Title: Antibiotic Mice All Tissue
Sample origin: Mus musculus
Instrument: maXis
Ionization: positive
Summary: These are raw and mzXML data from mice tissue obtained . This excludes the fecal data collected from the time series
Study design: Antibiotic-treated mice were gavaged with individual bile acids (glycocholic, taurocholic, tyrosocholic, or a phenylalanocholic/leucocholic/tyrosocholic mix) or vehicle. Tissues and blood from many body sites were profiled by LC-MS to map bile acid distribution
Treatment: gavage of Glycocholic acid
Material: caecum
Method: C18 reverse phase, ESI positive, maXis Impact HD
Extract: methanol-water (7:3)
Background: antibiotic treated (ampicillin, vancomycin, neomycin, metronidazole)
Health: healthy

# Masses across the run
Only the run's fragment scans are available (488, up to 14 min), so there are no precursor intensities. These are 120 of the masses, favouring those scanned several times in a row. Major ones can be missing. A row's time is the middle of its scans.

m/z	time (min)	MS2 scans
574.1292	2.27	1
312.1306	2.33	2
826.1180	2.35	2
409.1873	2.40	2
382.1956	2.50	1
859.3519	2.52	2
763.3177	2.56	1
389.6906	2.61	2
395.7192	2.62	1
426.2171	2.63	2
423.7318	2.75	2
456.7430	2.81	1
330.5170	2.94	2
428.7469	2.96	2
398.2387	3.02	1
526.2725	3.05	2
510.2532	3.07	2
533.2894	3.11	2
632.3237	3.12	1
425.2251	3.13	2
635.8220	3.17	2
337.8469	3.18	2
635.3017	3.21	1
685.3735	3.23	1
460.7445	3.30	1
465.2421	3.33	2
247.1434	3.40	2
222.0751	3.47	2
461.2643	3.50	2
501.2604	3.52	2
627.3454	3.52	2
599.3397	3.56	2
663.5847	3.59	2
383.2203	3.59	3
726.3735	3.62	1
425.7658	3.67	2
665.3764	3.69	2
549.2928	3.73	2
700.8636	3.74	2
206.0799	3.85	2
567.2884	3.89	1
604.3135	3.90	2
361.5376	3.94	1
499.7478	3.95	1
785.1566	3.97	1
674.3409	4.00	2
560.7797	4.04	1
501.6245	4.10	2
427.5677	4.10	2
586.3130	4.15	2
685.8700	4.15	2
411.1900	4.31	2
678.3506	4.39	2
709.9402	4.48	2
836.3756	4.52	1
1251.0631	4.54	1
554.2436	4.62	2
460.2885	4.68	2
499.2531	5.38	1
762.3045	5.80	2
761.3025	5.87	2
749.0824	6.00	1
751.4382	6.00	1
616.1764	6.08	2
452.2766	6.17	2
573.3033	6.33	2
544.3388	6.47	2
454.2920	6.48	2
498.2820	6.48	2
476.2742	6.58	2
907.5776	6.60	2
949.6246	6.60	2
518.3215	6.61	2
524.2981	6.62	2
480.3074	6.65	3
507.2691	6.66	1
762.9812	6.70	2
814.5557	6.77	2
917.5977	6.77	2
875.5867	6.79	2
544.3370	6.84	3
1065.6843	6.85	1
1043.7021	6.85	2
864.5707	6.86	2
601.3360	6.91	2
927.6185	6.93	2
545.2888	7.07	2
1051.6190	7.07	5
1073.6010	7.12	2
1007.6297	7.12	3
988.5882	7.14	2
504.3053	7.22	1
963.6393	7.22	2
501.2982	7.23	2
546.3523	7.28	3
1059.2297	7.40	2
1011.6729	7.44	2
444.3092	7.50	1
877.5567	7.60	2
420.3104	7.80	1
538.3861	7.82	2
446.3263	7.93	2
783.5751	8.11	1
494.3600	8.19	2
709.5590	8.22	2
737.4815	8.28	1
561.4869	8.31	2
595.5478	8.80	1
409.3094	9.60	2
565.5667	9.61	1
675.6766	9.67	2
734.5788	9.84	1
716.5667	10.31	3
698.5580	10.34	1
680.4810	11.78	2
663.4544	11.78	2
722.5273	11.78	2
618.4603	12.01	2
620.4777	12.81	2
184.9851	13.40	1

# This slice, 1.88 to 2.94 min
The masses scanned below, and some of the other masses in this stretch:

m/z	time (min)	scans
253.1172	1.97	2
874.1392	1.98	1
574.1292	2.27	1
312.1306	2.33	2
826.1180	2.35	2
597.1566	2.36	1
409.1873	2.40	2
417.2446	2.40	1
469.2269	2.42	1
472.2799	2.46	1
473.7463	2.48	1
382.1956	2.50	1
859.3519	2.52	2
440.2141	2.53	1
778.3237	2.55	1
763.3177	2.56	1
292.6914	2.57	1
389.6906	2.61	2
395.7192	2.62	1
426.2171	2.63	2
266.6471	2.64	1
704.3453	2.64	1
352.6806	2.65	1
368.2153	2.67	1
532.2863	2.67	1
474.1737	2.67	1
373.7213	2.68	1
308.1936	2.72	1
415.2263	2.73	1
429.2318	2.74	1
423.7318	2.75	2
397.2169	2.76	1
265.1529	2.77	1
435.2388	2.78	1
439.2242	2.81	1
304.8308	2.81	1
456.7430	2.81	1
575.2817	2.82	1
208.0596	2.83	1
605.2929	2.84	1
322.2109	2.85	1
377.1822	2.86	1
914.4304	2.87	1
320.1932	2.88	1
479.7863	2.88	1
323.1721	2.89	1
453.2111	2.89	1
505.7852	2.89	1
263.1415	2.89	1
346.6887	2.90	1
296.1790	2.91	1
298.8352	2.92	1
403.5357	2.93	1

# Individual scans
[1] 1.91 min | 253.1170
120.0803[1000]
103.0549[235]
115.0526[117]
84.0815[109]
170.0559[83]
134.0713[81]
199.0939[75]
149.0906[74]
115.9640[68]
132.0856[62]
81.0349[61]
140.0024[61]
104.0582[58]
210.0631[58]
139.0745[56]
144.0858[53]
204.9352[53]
Likely formula C12H16N2O4 ([M+H]+, ion C12H17N2O4+). (p = 0.76).
Structure candidates for C12H16N2O4 [M+H]+, most likely first: 0.18 H-Phe-Ser-OH, NC(Cc1ccccc1)C(=O)NC(CO)C(=O)O | 0.05 NC(Cc1ccccc1)C(O)C(=O)NCC(=O)O | 0.77 not listed
Annotated peaks: 84.0815: C5H10N+ | 103.0549: C8H7+ | 139.0745: C8H11O2+

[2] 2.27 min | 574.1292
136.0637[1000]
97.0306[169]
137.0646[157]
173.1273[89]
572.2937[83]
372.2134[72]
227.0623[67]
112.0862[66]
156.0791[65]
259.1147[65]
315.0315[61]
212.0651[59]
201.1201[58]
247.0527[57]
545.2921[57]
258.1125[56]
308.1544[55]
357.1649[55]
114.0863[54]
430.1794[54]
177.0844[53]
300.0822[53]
Ion formula probably C19H25N7O12P+. (p = 0.79).
Structure candidates for C19H24N7O12P [M+H]+, most likely first: 0.25 Nc1ncnc2c1ncn2C1OC(CO)C(OP(=O)(O)OCC2OC(n3ccc(=O)[nH]c3=O)C(O)C2O)C1O | 0.16 Uridylyladenosine, Nc1ncnc2c1ncn2C1OC(COP(=O)(O)OC2C(CO)OC(n3ccc(=O)[nH]c3=O)C2O)C(O)C1O | 0.07 Nc1ncnc2c1ncn2C1OC(COP(=O)(O)OC2C(O)C(CO)OC2n2ccc(O)nc2=O)C(O)C1O | 0.04 Nc1ncnc2c1ncn2C1OC(CC2(n3ccc(=O)[nH]c3=O)OC(COP(=O)(O)O)C(O)C2O)C(O)C1O | 0.04 Nc1ncnc2c1ncn2C1OC(CC(OP(=O)(O)O)C2OC(n3ccc(=O)[nH]c3=O)C(O)C2O)C(O)C1O | 0.44 not listed
Annotated peaks: 112.0862: C5H10N3+ | 156.0791: C4H15NO3P+

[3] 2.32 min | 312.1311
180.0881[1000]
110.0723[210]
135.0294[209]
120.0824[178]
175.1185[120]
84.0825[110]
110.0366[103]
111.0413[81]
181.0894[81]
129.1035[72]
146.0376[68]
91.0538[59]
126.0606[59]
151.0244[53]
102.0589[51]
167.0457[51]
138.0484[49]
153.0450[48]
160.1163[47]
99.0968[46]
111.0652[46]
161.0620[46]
[M+H]+ of C12H17N5O5; best candidate, uncertain: N2,N2-Dimethylguanosine, CN(C)c1nc2c(ncn2C2OC(CO)C(O)C2O)c(=O)[nH]1. (p = 0.58).
Structure candidates for C12H17N5O5 [M+H]+, most likely first: 0.58 N2,N2-Dimethylguanosine, CN(C)c1nc2c(ncn2C2OC(CO)C(O)C2O)c(=O)[nH]1 | 0.42 not listed
Annotated peaks: 91.0538: C7H7+ | 110.0366: C6H6O2+• | 151.0244: C5H3N4O2+ | 167.0457: C7H7N2O3+ | 175.1185: C6H15N4O2+ | 180.0881: C7H10N5O+

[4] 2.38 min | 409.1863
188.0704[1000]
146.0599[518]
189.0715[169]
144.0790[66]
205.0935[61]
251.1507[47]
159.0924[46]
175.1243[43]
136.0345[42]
Ion formula C22H25N4O4+; adduct and structure open. (p = 0.99).
Annotated peaks: 146.0599: C9H8NO+ | 159.0924: C10H11N2+ | 188.0704: C11H10NO2+ | 205.0935: C6H13N4O4+ | 251.1507: C12H19N4O2+

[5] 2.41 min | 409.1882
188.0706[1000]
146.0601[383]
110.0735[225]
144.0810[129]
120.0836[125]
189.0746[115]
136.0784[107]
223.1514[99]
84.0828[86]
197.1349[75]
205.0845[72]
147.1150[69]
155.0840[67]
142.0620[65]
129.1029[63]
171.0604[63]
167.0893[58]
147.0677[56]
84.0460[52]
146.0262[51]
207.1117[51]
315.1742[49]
Ion formula probably C22H30KN2O3+. (p = 0.54).
Annotated peaks: 142.0620: C5H13KNO+ | 144.0810: C10H10N+ | 146.0601: C9H8NO+ | 155.0840: C7H16KO+ | 188.0706: C11H10NO2+ | 207.1117: C11H15N2O2+

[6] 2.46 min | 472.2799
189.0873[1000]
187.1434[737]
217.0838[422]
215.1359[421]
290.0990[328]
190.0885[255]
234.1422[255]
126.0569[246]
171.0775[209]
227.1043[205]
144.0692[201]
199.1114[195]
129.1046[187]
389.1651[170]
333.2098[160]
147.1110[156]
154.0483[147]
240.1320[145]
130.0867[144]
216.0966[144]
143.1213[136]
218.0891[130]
Small ions: 130.0867 C6H12NO2+.

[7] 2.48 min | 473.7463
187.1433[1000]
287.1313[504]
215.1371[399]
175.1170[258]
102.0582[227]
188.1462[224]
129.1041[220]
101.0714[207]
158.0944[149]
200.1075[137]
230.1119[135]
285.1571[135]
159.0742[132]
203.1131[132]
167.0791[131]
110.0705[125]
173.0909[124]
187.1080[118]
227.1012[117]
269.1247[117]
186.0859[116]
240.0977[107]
Small ions: 110.0705 C5H8N3+, 101.0714 C4H9N2O+.

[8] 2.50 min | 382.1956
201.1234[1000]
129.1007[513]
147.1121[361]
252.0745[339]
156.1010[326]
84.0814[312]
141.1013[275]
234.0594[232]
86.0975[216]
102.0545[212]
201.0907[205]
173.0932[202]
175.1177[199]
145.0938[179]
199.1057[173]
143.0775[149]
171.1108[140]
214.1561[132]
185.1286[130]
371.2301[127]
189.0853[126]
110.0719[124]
Small ions: 147.1121 C6H15N2O2+, 102.0545 C4H8NO2+, 84.0814 C5H10N+. Possible markers: 84.0814 (lysine or pipecolate immonium).

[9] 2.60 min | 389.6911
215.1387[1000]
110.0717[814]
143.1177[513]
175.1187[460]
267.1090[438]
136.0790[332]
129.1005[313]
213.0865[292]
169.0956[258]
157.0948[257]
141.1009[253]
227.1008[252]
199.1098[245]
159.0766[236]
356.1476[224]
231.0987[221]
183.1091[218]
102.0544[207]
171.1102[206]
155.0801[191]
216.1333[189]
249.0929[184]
Small ions: 102.0544 C4H8NO2+.

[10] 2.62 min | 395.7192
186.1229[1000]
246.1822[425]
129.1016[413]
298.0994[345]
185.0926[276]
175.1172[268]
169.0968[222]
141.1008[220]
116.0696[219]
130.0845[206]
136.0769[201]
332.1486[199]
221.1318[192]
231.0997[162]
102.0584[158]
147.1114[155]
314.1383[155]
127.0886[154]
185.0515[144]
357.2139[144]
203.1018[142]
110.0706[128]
Small ions: 110.0706 C5H8N3+.

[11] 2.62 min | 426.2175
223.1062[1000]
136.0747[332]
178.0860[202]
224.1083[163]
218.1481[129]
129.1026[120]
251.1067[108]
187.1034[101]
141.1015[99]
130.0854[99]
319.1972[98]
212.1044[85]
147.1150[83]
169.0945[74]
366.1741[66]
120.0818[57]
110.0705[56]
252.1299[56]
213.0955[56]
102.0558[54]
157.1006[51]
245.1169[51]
Small ions: 157.1006 C12H13+, 110.0705 C5H8N3+, 102.0558 C4H8NO2+.

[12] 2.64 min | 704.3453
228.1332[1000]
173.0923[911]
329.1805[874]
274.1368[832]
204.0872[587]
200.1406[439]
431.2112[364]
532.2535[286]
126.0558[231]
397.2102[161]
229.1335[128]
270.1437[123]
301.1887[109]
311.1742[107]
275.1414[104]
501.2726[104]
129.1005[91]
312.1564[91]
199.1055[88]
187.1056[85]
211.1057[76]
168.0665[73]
Likely formula C29H49N7O13 ([M+H]+, ion C29H50N7O13+). (p = 0.92).
Annotated peaks: 126.0558: C6H8NO2+ | 168.0665: C8H10NO3+ | 173.0923: C7H13N2O3+ | 228.1332: C10H18N3O3+ | 229.1335: C14H17N2O+ | 274.1368: C6H20N5O7+ | 311.1742: C19H23N2O2+

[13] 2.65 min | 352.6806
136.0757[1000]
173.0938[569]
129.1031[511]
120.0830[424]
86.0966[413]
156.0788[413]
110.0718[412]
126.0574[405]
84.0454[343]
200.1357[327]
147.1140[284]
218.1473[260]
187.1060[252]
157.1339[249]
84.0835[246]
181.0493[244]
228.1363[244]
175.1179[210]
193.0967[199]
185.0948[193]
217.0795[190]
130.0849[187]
Small ions: 86.0966 C5H12N+. Possible markers: 86.0966 (leucine or isoleucine immonium).

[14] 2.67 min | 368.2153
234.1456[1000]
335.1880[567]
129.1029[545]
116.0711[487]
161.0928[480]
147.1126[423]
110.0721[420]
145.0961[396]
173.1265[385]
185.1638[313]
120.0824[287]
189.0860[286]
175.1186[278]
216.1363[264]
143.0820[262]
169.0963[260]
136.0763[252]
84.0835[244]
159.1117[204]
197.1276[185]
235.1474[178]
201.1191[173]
Small ions: 147.1126 C6H15N2O2+, 136.0763 C8H10NO+, 116.0711 C5H10NO2+. Possible markers: 136.0763 (tyrosine immonium).

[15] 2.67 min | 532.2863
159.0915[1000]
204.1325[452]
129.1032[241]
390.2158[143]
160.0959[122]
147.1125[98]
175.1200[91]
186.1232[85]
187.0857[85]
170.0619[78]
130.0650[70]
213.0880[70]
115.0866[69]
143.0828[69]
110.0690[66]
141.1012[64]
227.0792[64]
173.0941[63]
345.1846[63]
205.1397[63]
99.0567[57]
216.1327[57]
Tentatively CC(N)C(=O)NC(C)C(=O)NC(Cc1c[nH]c2ccccc12)C(=O)NCC(=O)NC(CCCCN)C(=O)O or a related isomer (C25H37N7O6, [M+H]+). (p = 0.66).
Annotated peaks: 115.0866: C5H11N2O+ | 130.0650: C9H8N+ | 147.1125: C6H15N2O2+ | 159.0915: C10H11N2+ | 186.1232: C8H16N3O2+ | 187.0857: C11H11N2O+ | 205.1397: C6H17N6O2+

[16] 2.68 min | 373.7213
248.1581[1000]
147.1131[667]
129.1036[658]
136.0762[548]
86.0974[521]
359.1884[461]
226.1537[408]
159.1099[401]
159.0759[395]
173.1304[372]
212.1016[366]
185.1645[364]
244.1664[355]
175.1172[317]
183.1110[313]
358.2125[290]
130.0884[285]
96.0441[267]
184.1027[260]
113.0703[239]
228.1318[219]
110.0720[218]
Small ions: 159.0759 C6H11N2O3+, 136.0762 C8H10NO+, 113.0703 C5H9N2O+, 86.0974 C5H12N+. Possible markers: 136.0762 (tyrosine immonium), 86.0974 (leucine or isoleucine immonium).

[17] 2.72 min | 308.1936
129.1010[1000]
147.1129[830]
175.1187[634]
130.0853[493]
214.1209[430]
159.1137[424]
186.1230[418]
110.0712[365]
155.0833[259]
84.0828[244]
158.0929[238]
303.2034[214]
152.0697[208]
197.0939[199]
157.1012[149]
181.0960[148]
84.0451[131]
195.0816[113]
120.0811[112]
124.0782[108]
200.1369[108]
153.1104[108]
Small ions: 84.0451 C4H6NO+.

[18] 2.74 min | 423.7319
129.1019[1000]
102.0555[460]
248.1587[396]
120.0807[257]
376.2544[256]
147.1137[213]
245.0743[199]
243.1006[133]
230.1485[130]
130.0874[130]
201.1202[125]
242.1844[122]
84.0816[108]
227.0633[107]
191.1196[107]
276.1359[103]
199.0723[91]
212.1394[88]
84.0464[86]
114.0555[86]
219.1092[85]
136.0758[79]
Small ions: 114.0555 C5H8NO2+, 102.0555 C4H8NO2+, 84.0816 C5H10N+.

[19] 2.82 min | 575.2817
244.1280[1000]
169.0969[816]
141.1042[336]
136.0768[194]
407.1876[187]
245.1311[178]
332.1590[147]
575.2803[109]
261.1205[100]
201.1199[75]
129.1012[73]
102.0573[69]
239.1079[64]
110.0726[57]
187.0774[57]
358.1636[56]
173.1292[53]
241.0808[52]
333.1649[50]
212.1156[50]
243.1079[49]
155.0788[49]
Likely formula C27H38N6O8 ([M+H]+, ion C27H39N6O8+). (p = 0.90). Class: Polypeptides.
Annotated peaks: 169.0969: C8H13N2O2+ | 173.1292: C8H17N2O2+ | 239.1079: C16H15O2+ | 241.0808: C10H13N2O5+ | 575.2803: C27H39N6O8+ (precursor)

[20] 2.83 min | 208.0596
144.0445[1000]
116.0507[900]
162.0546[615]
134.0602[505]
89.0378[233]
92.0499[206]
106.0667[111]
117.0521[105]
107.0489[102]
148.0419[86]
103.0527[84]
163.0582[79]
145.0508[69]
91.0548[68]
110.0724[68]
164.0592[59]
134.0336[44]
Likely formula C10H9NO4 ([M+H]+, ion C10H10NO4+). (p = 0.96).
Structure candidates for C10H9NO4 [M+H]+, most likely first: 0.14 2-(7-hydroxy-2-oxo-1,3-dihydroindol-3-yl)acetic acid, O=C(O)CC1C(=O)Nc2c(O)cccc21 | 0.05 2-(6-hydroxy-2-oxo-1,3-dihydroindol-3-yl)acetic acid, O=C(O)CC1C(=O)Nc2cc(O)ccc21 | 0.03 2-(5-hydroxy-2-oxo-1,3-dihydroindol-3-yl)acetic acid, O=C(O)CC1C(=O)Nc2ccc(O)cc21 (in silico) | 0.78 not listed
Annotated peaks: 89.0378: C7H5+ | 91.0548: C7H7+ | 92.0499: C6H6N+ | 107.0489: C7H7O+ | 134.0602: C8H8NO+ loss of C2H2O3 | 144.0445: C9H6NO+ loss of CH2O2 + H2O | 162.0546: C9H8NO2+ loss of CH2O2

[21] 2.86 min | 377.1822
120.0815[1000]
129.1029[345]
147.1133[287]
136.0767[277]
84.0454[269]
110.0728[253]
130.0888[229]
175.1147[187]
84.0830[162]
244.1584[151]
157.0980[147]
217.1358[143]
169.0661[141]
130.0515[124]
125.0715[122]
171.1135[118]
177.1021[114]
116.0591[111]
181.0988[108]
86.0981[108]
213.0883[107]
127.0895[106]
Small ions: 136.0767 C8H10NO+, 125.0715 C6H9N2O+, 84.0454 C4H6NO+. Possible markers: 136.0767 (tyrosine immonium), 84.0454 (glutamate or glutamine fragment).

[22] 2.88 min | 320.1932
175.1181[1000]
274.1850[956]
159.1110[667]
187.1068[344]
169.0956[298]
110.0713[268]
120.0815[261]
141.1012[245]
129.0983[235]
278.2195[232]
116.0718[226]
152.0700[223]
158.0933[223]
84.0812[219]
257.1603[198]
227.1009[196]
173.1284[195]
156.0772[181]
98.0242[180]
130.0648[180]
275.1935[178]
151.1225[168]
Small ions: 151.1225 C9H15N2+, 98.0242 C4H4NO2+, 84.0812 C5H10N+. Possible markers: 84.0812 (lysine or pipecolate immonium).

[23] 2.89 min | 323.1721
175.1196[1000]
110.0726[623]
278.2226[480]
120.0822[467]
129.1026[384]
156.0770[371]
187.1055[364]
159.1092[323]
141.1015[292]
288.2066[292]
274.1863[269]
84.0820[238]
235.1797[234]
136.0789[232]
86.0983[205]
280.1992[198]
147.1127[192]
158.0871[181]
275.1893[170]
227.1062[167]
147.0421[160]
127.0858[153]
Small ions: 147.1127 C6H15N2O2+.

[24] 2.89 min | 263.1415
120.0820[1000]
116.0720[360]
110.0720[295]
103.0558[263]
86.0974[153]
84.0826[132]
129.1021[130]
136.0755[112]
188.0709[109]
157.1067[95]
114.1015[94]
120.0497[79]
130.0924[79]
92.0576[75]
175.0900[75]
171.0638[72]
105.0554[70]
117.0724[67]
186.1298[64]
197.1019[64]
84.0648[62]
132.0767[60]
Small ions: 105.0554 C4H9O3+, 86.0974 C5H12N+. Possible markers: 86.0974 (leucine or isoleucine immonium).

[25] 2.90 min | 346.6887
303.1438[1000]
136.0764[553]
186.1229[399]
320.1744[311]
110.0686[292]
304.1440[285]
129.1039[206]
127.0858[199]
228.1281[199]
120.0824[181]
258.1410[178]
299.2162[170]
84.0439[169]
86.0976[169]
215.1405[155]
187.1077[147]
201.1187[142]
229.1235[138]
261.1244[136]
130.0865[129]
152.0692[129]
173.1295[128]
Small ions: 136.0764 C8H10NO+, 130.0865 C6H12NO2+, 84.0439 C4H6NO+. Possible markers: 136.0764 (tyrosine immonium), 84.0439 (glutamate or glutamine fragment).

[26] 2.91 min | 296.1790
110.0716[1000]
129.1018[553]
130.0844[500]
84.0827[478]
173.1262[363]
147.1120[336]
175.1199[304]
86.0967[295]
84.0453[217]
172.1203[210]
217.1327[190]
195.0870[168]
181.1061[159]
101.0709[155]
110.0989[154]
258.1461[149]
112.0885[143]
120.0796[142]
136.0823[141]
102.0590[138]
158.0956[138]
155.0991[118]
Small ions: 147.1120 C6H15N2O2+, 101.0709 C4H9N2O+, 86.0967 C5H12N+, 84.0453 C4H6NO+. Possible markers: 86.0967 (leucine or isoleucine immonium), 84.0453 (glutamate or glutamine fragment).

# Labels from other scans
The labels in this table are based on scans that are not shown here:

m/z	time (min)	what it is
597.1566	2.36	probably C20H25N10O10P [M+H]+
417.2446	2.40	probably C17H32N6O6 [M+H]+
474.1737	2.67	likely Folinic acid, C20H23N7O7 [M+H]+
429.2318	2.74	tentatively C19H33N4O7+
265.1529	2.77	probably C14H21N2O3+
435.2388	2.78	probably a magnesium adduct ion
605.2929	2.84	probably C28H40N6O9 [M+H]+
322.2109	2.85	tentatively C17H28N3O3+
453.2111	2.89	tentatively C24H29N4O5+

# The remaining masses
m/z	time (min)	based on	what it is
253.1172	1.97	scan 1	probably C12H16N2O4 [M+H]+
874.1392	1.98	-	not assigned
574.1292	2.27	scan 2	tentatively C19H25N7O12P+
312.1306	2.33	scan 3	tentatively N2,N2-Dimethylguanosine, C12H17N5O5 [M+H]+
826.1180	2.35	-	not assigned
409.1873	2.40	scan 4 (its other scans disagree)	C22H25N4O4+
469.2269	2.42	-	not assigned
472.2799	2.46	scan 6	not assigned
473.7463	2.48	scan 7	not assigned
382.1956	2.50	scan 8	not assigned
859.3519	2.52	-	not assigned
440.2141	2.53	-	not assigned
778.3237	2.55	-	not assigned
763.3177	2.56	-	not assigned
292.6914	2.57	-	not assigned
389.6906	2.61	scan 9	not assigned
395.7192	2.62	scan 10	not assigned
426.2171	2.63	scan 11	not assigned
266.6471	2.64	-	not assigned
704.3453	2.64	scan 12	probably C29H49N7O13 [M+H]+
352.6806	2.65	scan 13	not assigned
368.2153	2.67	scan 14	not assigned
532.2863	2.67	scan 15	tentatively CC(N)C(=O)NC(C)C(=O)NC(Cc1c[nH]c2ccccc12)C(=O)NCC(=O)NC(CCCCN)C(=O)O or an isomer, C25H37N7O6 [M+H]+
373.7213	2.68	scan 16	not assigned
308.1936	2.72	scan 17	not assigned
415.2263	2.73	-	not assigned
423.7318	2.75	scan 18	not assigned
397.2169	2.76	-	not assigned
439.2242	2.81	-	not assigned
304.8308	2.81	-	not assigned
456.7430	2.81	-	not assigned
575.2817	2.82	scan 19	probably C27H38N6O8 [M+H]+
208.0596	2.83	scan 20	probably C10H9NO4 [M+H]+
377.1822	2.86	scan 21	not assigned
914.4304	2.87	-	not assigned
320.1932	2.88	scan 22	not assigned
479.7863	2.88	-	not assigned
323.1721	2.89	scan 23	not assigned
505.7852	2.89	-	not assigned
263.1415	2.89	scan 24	not assigned
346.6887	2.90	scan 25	not assigned
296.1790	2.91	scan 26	not assigned
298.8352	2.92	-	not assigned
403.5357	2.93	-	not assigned